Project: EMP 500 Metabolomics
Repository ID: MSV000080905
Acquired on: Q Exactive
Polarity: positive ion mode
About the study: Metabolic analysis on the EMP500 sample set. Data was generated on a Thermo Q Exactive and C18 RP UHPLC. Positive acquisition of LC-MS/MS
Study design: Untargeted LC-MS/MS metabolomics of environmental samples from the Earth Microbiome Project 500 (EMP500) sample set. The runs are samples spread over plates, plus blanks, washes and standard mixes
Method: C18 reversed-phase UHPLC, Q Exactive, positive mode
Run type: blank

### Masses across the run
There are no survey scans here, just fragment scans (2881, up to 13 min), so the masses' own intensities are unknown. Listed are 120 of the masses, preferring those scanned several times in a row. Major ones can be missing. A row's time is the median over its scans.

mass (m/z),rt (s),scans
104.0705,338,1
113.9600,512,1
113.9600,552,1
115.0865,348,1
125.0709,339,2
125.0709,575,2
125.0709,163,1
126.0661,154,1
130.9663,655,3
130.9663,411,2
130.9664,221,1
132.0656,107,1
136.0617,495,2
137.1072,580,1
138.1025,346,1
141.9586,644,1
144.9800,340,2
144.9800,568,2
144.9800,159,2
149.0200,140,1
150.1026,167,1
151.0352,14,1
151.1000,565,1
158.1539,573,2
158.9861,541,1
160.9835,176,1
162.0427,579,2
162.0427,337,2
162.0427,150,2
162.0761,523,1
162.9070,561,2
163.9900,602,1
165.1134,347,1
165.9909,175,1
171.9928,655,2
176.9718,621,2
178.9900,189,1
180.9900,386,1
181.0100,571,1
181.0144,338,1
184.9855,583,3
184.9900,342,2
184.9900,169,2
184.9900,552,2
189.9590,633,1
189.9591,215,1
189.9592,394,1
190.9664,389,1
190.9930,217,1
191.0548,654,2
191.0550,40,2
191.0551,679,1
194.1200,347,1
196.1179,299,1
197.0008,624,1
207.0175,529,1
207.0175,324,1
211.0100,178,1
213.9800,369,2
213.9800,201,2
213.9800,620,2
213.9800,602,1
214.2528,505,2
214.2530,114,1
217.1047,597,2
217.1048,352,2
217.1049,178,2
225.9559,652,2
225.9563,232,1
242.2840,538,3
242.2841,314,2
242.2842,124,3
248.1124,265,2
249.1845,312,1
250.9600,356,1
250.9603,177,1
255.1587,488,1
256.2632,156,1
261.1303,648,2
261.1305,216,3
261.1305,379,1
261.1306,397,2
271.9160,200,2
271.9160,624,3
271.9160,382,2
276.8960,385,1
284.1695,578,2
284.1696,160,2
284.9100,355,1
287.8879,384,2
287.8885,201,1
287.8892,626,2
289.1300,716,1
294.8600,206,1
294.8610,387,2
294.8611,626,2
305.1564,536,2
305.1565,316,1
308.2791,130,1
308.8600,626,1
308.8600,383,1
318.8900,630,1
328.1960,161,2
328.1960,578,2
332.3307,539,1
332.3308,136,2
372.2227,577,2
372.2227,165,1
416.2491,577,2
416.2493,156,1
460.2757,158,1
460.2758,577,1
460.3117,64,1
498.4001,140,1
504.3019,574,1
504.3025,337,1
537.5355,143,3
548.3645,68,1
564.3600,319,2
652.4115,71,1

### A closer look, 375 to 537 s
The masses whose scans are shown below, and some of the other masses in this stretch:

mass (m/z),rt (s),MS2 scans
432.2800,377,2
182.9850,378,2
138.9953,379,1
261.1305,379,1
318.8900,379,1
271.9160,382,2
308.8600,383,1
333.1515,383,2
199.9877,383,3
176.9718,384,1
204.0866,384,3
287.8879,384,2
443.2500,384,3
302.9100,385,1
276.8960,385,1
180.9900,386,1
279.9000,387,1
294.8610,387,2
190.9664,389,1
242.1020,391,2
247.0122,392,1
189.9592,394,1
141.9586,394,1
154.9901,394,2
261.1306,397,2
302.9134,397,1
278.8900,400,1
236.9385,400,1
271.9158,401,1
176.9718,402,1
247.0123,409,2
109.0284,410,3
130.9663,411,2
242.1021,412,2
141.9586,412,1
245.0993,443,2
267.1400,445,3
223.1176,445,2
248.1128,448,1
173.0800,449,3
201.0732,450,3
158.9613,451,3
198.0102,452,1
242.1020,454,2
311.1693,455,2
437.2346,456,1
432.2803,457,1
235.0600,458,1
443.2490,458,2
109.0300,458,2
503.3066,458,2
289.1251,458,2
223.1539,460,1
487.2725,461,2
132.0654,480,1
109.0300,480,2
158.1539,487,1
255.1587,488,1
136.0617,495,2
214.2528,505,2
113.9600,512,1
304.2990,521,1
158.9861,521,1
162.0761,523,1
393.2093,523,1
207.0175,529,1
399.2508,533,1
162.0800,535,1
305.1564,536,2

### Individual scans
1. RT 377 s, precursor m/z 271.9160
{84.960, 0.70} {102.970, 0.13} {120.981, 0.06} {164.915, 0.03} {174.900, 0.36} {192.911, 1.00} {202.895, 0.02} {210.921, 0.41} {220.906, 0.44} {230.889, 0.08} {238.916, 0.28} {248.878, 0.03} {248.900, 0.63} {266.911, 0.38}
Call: Likely inorganic or metal-containing ion.

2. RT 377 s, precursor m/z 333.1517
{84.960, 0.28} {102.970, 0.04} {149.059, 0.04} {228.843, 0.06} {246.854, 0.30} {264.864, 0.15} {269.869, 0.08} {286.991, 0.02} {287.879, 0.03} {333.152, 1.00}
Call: Ion formula C13H26NaO8+; adduct and structure open. This ion alone may not settle the call.

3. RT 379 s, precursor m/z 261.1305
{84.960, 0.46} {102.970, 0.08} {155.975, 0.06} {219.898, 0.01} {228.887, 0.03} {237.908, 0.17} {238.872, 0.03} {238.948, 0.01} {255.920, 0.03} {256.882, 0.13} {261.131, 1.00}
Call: Ion formula C10H22NaO6+; adduct and structure open. This ion alone may not settle the call.

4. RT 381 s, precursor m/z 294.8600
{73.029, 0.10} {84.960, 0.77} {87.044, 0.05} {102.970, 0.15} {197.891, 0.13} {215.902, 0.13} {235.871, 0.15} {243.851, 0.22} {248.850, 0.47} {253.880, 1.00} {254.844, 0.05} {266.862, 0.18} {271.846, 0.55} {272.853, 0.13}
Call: Likely inorganic or metal-containing ion.

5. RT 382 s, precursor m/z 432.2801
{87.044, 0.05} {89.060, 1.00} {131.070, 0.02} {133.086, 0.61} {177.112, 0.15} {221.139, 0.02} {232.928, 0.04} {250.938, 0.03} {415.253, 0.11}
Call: Likely Nonaethylene glycol, OCCOCCOCCOCCOCCOCCOCCOCCOCCO (C18H38O10, [M+NH4]+).
Fragment ions:
- 415.253: C18H39O10+
- 177.112: C8H17O4+ (*CCOCCOCCOCCO)
- 89.060: C4H9O2+ (*CCOCCO)
- 87.044: C4H7O2+
Chance of each structure for C18H38O10 [M+NH4]+:
- Nonaethylene glycol, OCCOCCOCCOCCOCCOCCOCCOCCOCCO, p=0.88
- other, p=0.12

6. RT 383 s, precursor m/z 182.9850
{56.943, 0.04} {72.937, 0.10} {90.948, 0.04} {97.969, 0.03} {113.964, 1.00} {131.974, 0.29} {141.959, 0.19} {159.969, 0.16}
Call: Likely inorganic or metal-containing ion.

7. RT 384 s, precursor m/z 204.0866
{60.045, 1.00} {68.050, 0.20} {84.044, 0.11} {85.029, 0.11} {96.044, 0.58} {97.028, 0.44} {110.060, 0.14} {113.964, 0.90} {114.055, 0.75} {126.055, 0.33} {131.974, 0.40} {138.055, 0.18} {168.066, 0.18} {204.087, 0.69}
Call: Tentative composition C8H14NO5+.
Fragment ions:
- 204.087: C8H14NO5+ (precursor)
- 168.066: C8H10NO3+
- 138.055: C7H8NO2+
- 126.055: C6H8NO2+
- 114.055: C5H8NO2+
- 110.060: C6H8NO+
- 97.028: C5H5O2+
- 96.044: C5H6NO+
- 85.029: C4H5O2+
- 84.044: C4H6NO+
- 68.050: C4H6N+
- 60.045: C2H6NO+

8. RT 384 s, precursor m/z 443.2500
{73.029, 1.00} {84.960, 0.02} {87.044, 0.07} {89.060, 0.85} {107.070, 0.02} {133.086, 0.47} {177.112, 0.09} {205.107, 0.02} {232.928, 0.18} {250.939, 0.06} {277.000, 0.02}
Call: Likely formula C19H38O11 ([M+H]+, ion C19H39O11+).
Fragment ions:
- 177.112: C8H17O4+
- 89.060: C4H9O2+
- 87.044: C4H7O2+
- 73.029: C3H5O2+
Chance of each structure for C19H38O11 [M+H]+:
- O=COCCOCCOCCOCCOCCOCCOCCOCCOCCO (in silico), p=0.17
- O=C(O)CCOCCOCCOCCOCCOCCOCCOCCOCCO, p=0.05
- other, p=0.78

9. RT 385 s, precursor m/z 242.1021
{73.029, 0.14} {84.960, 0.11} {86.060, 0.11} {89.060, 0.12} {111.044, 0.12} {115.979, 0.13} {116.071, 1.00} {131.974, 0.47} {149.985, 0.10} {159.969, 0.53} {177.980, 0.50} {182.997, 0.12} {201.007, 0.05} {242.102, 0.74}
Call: Tentative composition C11H16NO5+.

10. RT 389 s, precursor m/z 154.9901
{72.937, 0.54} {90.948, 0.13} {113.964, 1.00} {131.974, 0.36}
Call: Likely inorganic or metal-containing ion.

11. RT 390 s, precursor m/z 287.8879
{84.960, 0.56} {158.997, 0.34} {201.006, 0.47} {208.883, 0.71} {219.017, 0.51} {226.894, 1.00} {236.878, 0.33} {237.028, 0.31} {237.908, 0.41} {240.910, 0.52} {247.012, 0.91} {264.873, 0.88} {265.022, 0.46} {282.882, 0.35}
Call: Likely inorganic or metal-containing ion. This scan alone may not settle the call.

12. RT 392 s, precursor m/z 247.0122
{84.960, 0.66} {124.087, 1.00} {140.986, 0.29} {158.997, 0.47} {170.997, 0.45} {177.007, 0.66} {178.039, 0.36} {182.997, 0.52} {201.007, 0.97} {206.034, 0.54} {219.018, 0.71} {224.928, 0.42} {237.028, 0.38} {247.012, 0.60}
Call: Likely metal adduct ion.

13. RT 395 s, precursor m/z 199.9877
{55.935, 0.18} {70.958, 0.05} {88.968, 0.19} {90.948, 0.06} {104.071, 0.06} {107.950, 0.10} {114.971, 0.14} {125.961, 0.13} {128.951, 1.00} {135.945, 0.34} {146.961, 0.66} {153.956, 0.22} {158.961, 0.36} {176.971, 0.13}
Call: Likely inorganic or metal-containing ion.

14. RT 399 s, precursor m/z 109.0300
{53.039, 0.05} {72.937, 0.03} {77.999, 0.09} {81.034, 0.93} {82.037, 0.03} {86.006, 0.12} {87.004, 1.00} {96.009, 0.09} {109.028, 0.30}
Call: Likely formula C6H4O2 ([M+H]+, ion C6H5O2+).

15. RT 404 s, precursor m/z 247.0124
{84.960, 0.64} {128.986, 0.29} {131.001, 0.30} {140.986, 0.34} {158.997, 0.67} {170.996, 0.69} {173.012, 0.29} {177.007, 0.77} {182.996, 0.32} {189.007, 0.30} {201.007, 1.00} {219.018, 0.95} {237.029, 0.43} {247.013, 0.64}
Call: Likely metal adduct ion.

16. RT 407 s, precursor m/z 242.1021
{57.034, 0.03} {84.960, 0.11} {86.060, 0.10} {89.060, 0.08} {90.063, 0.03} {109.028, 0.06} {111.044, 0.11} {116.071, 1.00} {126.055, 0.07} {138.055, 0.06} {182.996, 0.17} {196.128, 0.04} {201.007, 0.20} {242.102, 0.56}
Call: Tentative composition C11H16NO5+.
Fragment ions:
- 242.102: C11H16NO5+ (precursor)
- 138.055: C7H8NO2+
- 126.055: C6H8NO2+
- 116.071: C5H10NO2+
- 111.044: C6H7O2+
- 109.028: C6H5O2+
- 89.060: C4H9O2+
- 86.060: C4H8NO+

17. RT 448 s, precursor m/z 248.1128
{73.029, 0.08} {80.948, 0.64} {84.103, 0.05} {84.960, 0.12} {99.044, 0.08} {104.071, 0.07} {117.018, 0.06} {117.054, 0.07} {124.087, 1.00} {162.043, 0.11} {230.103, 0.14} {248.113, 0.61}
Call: Tentative composition C10H18NO6+. This ion alone may not settle the call.

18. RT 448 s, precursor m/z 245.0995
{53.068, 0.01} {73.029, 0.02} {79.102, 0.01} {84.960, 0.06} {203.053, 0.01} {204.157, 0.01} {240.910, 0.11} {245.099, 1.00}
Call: Likely inorganic or metal-containing ion. This scan alone may not settle the call.

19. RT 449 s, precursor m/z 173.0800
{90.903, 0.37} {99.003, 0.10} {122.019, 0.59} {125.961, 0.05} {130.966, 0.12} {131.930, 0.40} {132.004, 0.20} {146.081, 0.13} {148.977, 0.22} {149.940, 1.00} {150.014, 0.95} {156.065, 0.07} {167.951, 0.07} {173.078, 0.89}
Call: Unknown.

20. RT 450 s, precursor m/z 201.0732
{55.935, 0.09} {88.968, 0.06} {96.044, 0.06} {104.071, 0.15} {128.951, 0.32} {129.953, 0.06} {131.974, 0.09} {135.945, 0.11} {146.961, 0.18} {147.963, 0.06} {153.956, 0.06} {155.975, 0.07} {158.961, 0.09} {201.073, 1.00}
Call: Likely inorganic or metal-containing ion. This scan alone may not settle the call.

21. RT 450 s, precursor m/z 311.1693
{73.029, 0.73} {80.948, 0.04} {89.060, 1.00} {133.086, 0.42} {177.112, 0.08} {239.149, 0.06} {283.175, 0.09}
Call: Likely O=COCCOCCOCCOCCOCCOCCO (C13H26O8, [M+H]+). Likely class: Carboxylic acids and derivatives.
Fragment ions:
- 283.175: C12H27O7+
- 239.149: C10H23O6+
- 177.112: C8H17O4+ (*CCOCCOCCOCCO)
- 89.060: C4H9O2+ (*CCOCCO)
- 73.029: C3H5O2+
Chance of each structure for C13H26O8 [M+H]+:
- O=COCCOCCOCCOCCOCCOCCO, p=0.71
- O=C(O)CCOCCOCCOCCOCCOCCO, p=0.03
- other, p=0.26

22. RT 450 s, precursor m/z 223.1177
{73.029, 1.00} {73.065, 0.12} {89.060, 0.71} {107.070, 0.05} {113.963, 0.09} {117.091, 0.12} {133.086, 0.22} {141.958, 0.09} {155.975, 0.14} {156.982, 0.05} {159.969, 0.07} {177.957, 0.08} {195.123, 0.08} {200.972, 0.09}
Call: Likely 2-[2-[2-(2-hydroxyethoxy)ethoxy]ethoxy]ethyl formate, O=COCCOCCOCCOCCO (C9H18O6, [M+H]+).
Fragment ions:
- 195.123: C8H19O5+
- 117.091: C6H13O2+
- 107.070: C4H11O3+
- 89.060: C4H9O2+ (*CCOCCO)
- 73.065: C4H9O+
- 73.029: C3H5O2+
Chance of each structure for C9H18O6 [M+H]+:
- 2-[2-[2-(2-hydroxyethoxy)ethoxy]ethoxy]ethyl formate, O=COCCOCCOCCOCCO, p=0.76
- other, p=0.24

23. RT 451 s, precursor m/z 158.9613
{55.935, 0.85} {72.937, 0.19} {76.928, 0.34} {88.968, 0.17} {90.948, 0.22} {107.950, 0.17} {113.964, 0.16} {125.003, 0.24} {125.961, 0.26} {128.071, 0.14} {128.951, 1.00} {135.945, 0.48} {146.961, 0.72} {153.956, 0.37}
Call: Likely salt cluster ion.

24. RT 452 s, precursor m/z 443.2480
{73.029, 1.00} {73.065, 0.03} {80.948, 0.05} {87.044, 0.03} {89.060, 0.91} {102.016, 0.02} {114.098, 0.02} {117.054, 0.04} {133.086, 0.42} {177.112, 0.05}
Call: Likely formula C19H38O11 ([M+H]+, ion C19H39O11+).
Fragment ions:
- 177.112: C8H17O4+
- 117.054: C5H9O3+
- 89.060: C4H9O2+
- 73.029: C3H5O2+
Chance of each structure for C19H38O11 [M+H]+:
- O=COCCOCCOCCOCCOCCOCCOCCOCCOCCO (in silico), p=0.17
- O=C(O)CCOCCOCCOCCOCCOCCOCCOCCOCCO, p=0.05
- other, p=0.78

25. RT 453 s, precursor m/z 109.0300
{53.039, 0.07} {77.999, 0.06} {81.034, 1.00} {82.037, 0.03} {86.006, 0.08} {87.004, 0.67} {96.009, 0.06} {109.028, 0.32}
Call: Likely formula C6H4O2 ([M+H]+, ion C6H5O2+).
Fragment ions:
- 109.028: C6H5O2+ (precursor)
- 81.034: C5H5O+
- 53.039: C4H5+
Chance of each structure for C6H4O2 [M+H]+:
- 1,4-benzoquinone, O=C1C=CC(=O)C=C1, p=0.18
- 1,2-Benzoquinone, O=C1C=CC=CC1=O, p=0.07
- 7-oxabicyclo[2.2.1]hepta-3,5-dien-2-one, O=C1C=C2C=CC1O2, p=0.04
- other, p=0.71

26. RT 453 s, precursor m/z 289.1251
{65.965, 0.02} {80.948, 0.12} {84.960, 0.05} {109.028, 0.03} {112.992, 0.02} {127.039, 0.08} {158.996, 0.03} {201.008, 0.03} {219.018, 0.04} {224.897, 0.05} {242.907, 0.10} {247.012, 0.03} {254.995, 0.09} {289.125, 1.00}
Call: Ion formula C11H22NaO7+; adduct and structure open. This ion alone may not settle the call.

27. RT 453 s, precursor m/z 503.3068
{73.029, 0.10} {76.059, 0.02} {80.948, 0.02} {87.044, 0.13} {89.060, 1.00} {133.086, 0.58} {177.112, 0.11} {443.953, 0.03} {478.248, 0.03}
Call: [M+H]+ of C22H46O12; probably undecaethylene glycol, OCCOCCOCCOCCOCCOCCOCCOCCOCCOCCOCCO or a near isomer.
Fragment ions:
- 177.112: C8H17O4+
- 89.060: C4H9O2+
- 87.044: C4H7O2+
- 73.029: C3H5O2+
Chance of each structure for C22H46O12 [M+H]+:
- undecaethylene glycol, OCCOCCOCCOCCOCCOCCOCCOCCOCCOCCOCCO, p=0.43
- other, p=0.57

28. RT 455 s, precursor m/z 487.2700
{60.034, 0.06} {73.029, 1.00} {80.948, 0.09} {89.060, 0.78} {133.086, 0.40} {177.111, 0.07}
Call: Low-mass fragments fit 89.060 C4H9O2+, 73.029 C3H5O2+. Possible markers: 89.060 (polyethylene glycol unit). Ranked ion formulas (unconfirmed): C28H39O7+ 0.52.

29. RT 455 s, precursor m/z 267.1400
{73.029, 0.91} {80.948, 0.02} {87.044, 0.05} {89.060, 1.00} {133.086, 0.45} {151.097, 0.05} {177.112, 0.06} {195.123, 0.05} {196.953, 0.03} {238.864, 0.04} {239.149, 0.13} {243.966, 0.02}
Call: Low-mass fragments fit 89.060 C4H9O2+, 73.029 C3H5O2+. Possible markers: 89.060 (polyethylene glycol unit).

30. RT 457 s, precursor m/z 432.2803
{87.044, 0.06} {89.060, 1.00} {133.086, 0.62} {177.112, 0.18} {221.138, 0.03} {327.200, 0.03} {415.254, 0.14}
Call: Likely Nonaethylene glycol, OCCOCCOCCOCCOCCOCCOCCOCCOCCO (C18H38O10, [M+NH4]+). Likely class: Organooxygen compounds.
Fragment ions:
- 415.254: C18H39O10+
- 177.112: C8H17O4+ (*CCOCCOCCOCCO)
- 89.060: C4H9O2+ (*CCOCCO)
- 87.044: C4H7O2+
Chance of each structure for C18H38O10 [M+NH4]+:
- Nonaethylene glycol, OCCOCCOCCOCCOCCOCCOCCOCCOCCO, p=0.88
- other, p=0.12

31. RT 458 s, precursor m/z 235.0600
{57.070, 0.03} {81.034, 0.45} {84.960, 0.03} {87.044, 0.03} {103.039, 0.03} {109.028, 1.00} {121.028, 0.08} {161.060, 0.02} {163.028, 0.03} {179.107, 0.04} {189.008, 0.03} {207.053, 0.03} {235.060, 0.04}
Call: Tentatively Cirsiumaldehyde, O=Cc1ccc(COCc2ccc(C=O)o2)o1 or a related isomer (C12H10O5, [M+H]+).
Fragment ions:
- 235.060: C12H11O5+ (precursor)
- 121.028: C7H5O2+
- 109.028: C6H5O2+
- 81.034: C5H5O+
Chance of each structure for C12H10O5 [M+H]+:
- Cirsiumaldehyde, O=Cc1ccc(COCc2ccc(C=O)o2)o1, p=0.29
- other, p=0.71

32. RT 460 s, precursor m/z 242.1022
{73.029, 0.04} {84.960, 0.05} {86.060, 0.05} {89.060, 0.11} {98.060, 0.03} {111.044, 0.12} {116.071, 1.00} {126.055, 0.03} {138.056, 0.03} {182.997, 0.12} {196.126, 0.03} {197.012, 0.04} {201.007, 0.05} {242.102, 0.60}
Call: Tentative composition C11H16NO5+.
Fragment ions:
- 242.102: C11H16NO5+ (precursor)
- 116.071: C5H10NO2+
- 111.044: C6H7O2+
- 89.060: C4H9O2+
- 86.060: C4H8NO+

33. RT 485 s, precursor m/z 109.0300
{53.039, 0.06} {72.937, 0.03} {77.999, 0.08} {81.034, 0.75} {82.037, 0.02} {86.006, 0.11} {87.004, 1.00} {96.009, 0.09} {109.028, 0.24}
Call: Likely formula C6H4O2 ([M+H]+, ion C6H5O2+). Much of the strong signal is not assigned to this ion.

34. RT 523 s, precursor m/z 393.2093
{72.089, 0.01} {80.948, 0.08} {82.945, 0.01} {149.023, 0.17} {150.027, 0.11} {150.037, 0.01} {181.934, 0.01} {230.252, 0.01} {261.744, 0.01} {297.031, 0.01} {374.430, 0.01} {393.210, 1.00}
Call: Tentative composition C16H34NaO9+. This ion alone may not settle the call.

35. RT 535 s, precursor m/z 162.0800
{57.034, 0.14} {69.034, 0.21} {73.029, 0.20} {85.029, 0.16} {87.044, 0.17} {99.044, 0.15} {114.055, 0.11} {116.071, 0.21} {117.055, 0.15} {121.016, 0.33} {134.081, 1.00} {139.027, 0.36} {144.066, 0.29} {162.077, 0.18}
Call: Unknown.

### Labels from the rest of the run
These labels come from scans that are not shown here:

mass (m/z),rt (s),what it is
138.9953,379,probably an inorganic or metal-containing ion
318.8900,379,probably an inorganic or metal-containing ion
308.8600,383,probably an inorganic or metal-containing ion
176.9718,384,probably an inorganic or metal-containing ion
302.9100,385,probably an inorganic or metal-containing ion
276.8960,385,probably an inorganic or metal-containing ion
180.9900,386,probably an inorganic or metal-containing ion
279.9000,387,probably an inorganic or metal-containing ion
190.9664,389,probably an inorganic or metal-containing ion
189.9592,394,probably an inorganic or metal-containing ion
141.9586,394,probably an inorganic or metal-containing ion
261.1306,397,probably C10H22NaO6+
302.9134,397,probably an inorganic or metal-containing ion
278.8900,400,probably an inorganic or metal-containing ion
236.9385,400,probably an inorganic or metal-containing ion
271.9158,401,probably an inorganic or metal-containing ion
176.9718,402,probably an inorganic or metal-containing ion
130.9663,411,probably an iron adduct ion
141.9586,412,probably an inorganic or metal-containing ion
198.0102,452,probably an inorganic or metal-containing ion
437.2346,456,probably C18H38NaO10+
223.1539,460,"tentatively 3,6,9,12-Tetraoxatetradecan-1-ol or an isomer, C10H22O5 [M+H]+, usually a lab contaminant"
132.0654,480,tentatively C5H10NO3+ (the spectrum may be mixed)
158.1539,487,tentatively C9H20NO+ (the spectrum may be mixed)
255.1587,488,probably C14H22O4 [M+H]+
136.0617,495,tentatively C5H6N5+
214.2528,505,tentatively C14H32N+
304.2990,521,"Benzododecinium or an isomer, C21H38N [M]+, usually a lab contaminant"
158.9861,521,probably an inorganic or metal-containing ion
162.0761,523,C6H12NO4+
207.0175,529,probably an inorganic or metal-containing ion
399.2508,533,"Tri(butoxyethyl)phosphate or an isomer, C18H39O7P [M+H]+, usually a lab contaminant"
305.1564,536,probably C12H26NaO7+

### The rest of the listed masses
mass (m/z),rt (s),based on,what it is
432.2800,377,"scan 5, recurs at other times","likely Nonaethylene glycol, C18H38O10 [M+NH4]+, usually a lab contaminant (perhaps background, or a peak's tail)"
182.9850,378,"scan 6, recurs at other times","probably an inorganic or metal-containing ion (perhaps background, or a peak's tail)"
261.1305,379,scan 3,probably C10H22NaO6+
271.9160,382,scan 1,probably an inorganic or metal-containing ion
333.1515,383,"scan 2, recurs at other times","probably C13H26NaO8+ (perhaps background, or a peak's tail)"
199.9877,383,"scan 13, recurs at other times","probably an inorganic or metal-containing ion (perhaps background, or a peak's tail)"
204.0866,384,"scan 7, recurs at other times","tentatively C8H14NO5+ (perhaps background, or a peak's tail)"
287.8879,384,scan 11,probably an inorganic or metal-containing ion
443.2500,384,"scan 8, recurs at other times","probably C19H38O11 [M+H]+ (perhaps background, or a peak's tail)"
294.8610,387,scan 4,probably an inorganic or metal-containing ion
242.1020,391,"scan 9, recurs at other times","tentatively C11H16NO5+ (perhaps background, or a peak's tail)"
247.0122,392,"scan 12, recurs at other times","probably a metal adduct ion (perhaps background, or a peak's tail)"
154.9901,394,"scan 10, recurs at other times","probably an inorganic or metal-containing ion (perhaps background, or a peak's tail)"
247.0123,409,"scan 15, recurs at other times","probably a metal adduct ion (perhaps background, or a peak's tail)"
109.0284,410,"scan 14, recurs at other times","probably C6H4O2 [M+H]+ (perhaps background, or a peak's tail)"
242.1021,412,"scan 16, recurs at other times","tentatively C11H16NO5+ (perhaps background, or a peak's tail)"
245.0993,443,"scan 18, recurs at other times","probably an inorganic or metal-containing ion (perhaps background, or a peak's tail)"
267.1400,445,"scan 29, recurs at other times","unknown (perhaps background, or a peak's tail)"
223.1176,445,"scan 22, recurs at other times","likely 2-[2-[2-(2-hydroxyethoxy)ethoxy]ethoxy]ethyl formate, C9H18O6 [M+H]+, usually a lab contaminant (perhaps background, or a peak's tail)"
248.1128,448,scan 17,tentatively C10H18NO6+
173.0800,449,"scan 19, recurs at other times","unknown (perhaps background, or a peak's tail)"
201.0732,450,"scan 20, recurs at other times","probably an inorganic or metal-containing ion (perhaps background, or a peak's tail)"
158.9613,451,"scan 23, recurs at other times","probably a salt cluster ion (perhaps background, or a peak's tail)"
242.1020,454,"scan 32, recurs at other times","tentatively C11H16NO5+ (perhaps background, or a peak's tail)"
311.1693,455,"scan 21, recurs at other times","likely O=COCCOCCOCCOCCOCCOCCO, C13H26O8 [M+H]+, usually a lab contaminant (perhaps background, or a peak's tail)"
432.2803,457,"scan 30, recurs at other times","likely Nonaethylene glycol, C18H38O10 [M+NH4]+, usually a lab contaminant (perhaps background, or a peak's tail)"
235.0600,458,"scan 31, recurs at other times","tentatively Cirsiumaldehyde or an isomer, C12H10O5 [M+H]+ (perhaps background, or a peak's tail)"
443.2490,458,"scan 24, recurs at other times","probably C19H38O11 [M+H]+ (perhaps background, or a peak's tail)"
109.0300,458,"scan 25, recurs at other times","probably C6H4O2 [M+H]+ (perhaps background, or a peak's tail)"
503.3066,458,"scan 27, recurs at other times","likely undecaethylene glycol or an isomer, C22H46O12 [M+H]+, usually a lab contaminant (perhaps background, or a peak's tail)"
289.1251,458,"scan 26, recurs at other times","probably C11H22NaO7+ (perhaps background, or a peak's tail)"
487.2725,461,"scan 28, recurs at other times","unknown (perhaps background, or a peak's tail)"
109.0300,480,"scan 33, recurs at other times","probably C6H4O2 [M+H]+ (the spectrum may be mixed) (perhaps background, or a peak's tail)"
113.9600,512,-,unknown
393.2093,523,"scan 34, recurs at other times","tentatively C16H34NaO9+ (perhaps background, or a peak's tail)"
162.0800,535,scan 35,unknown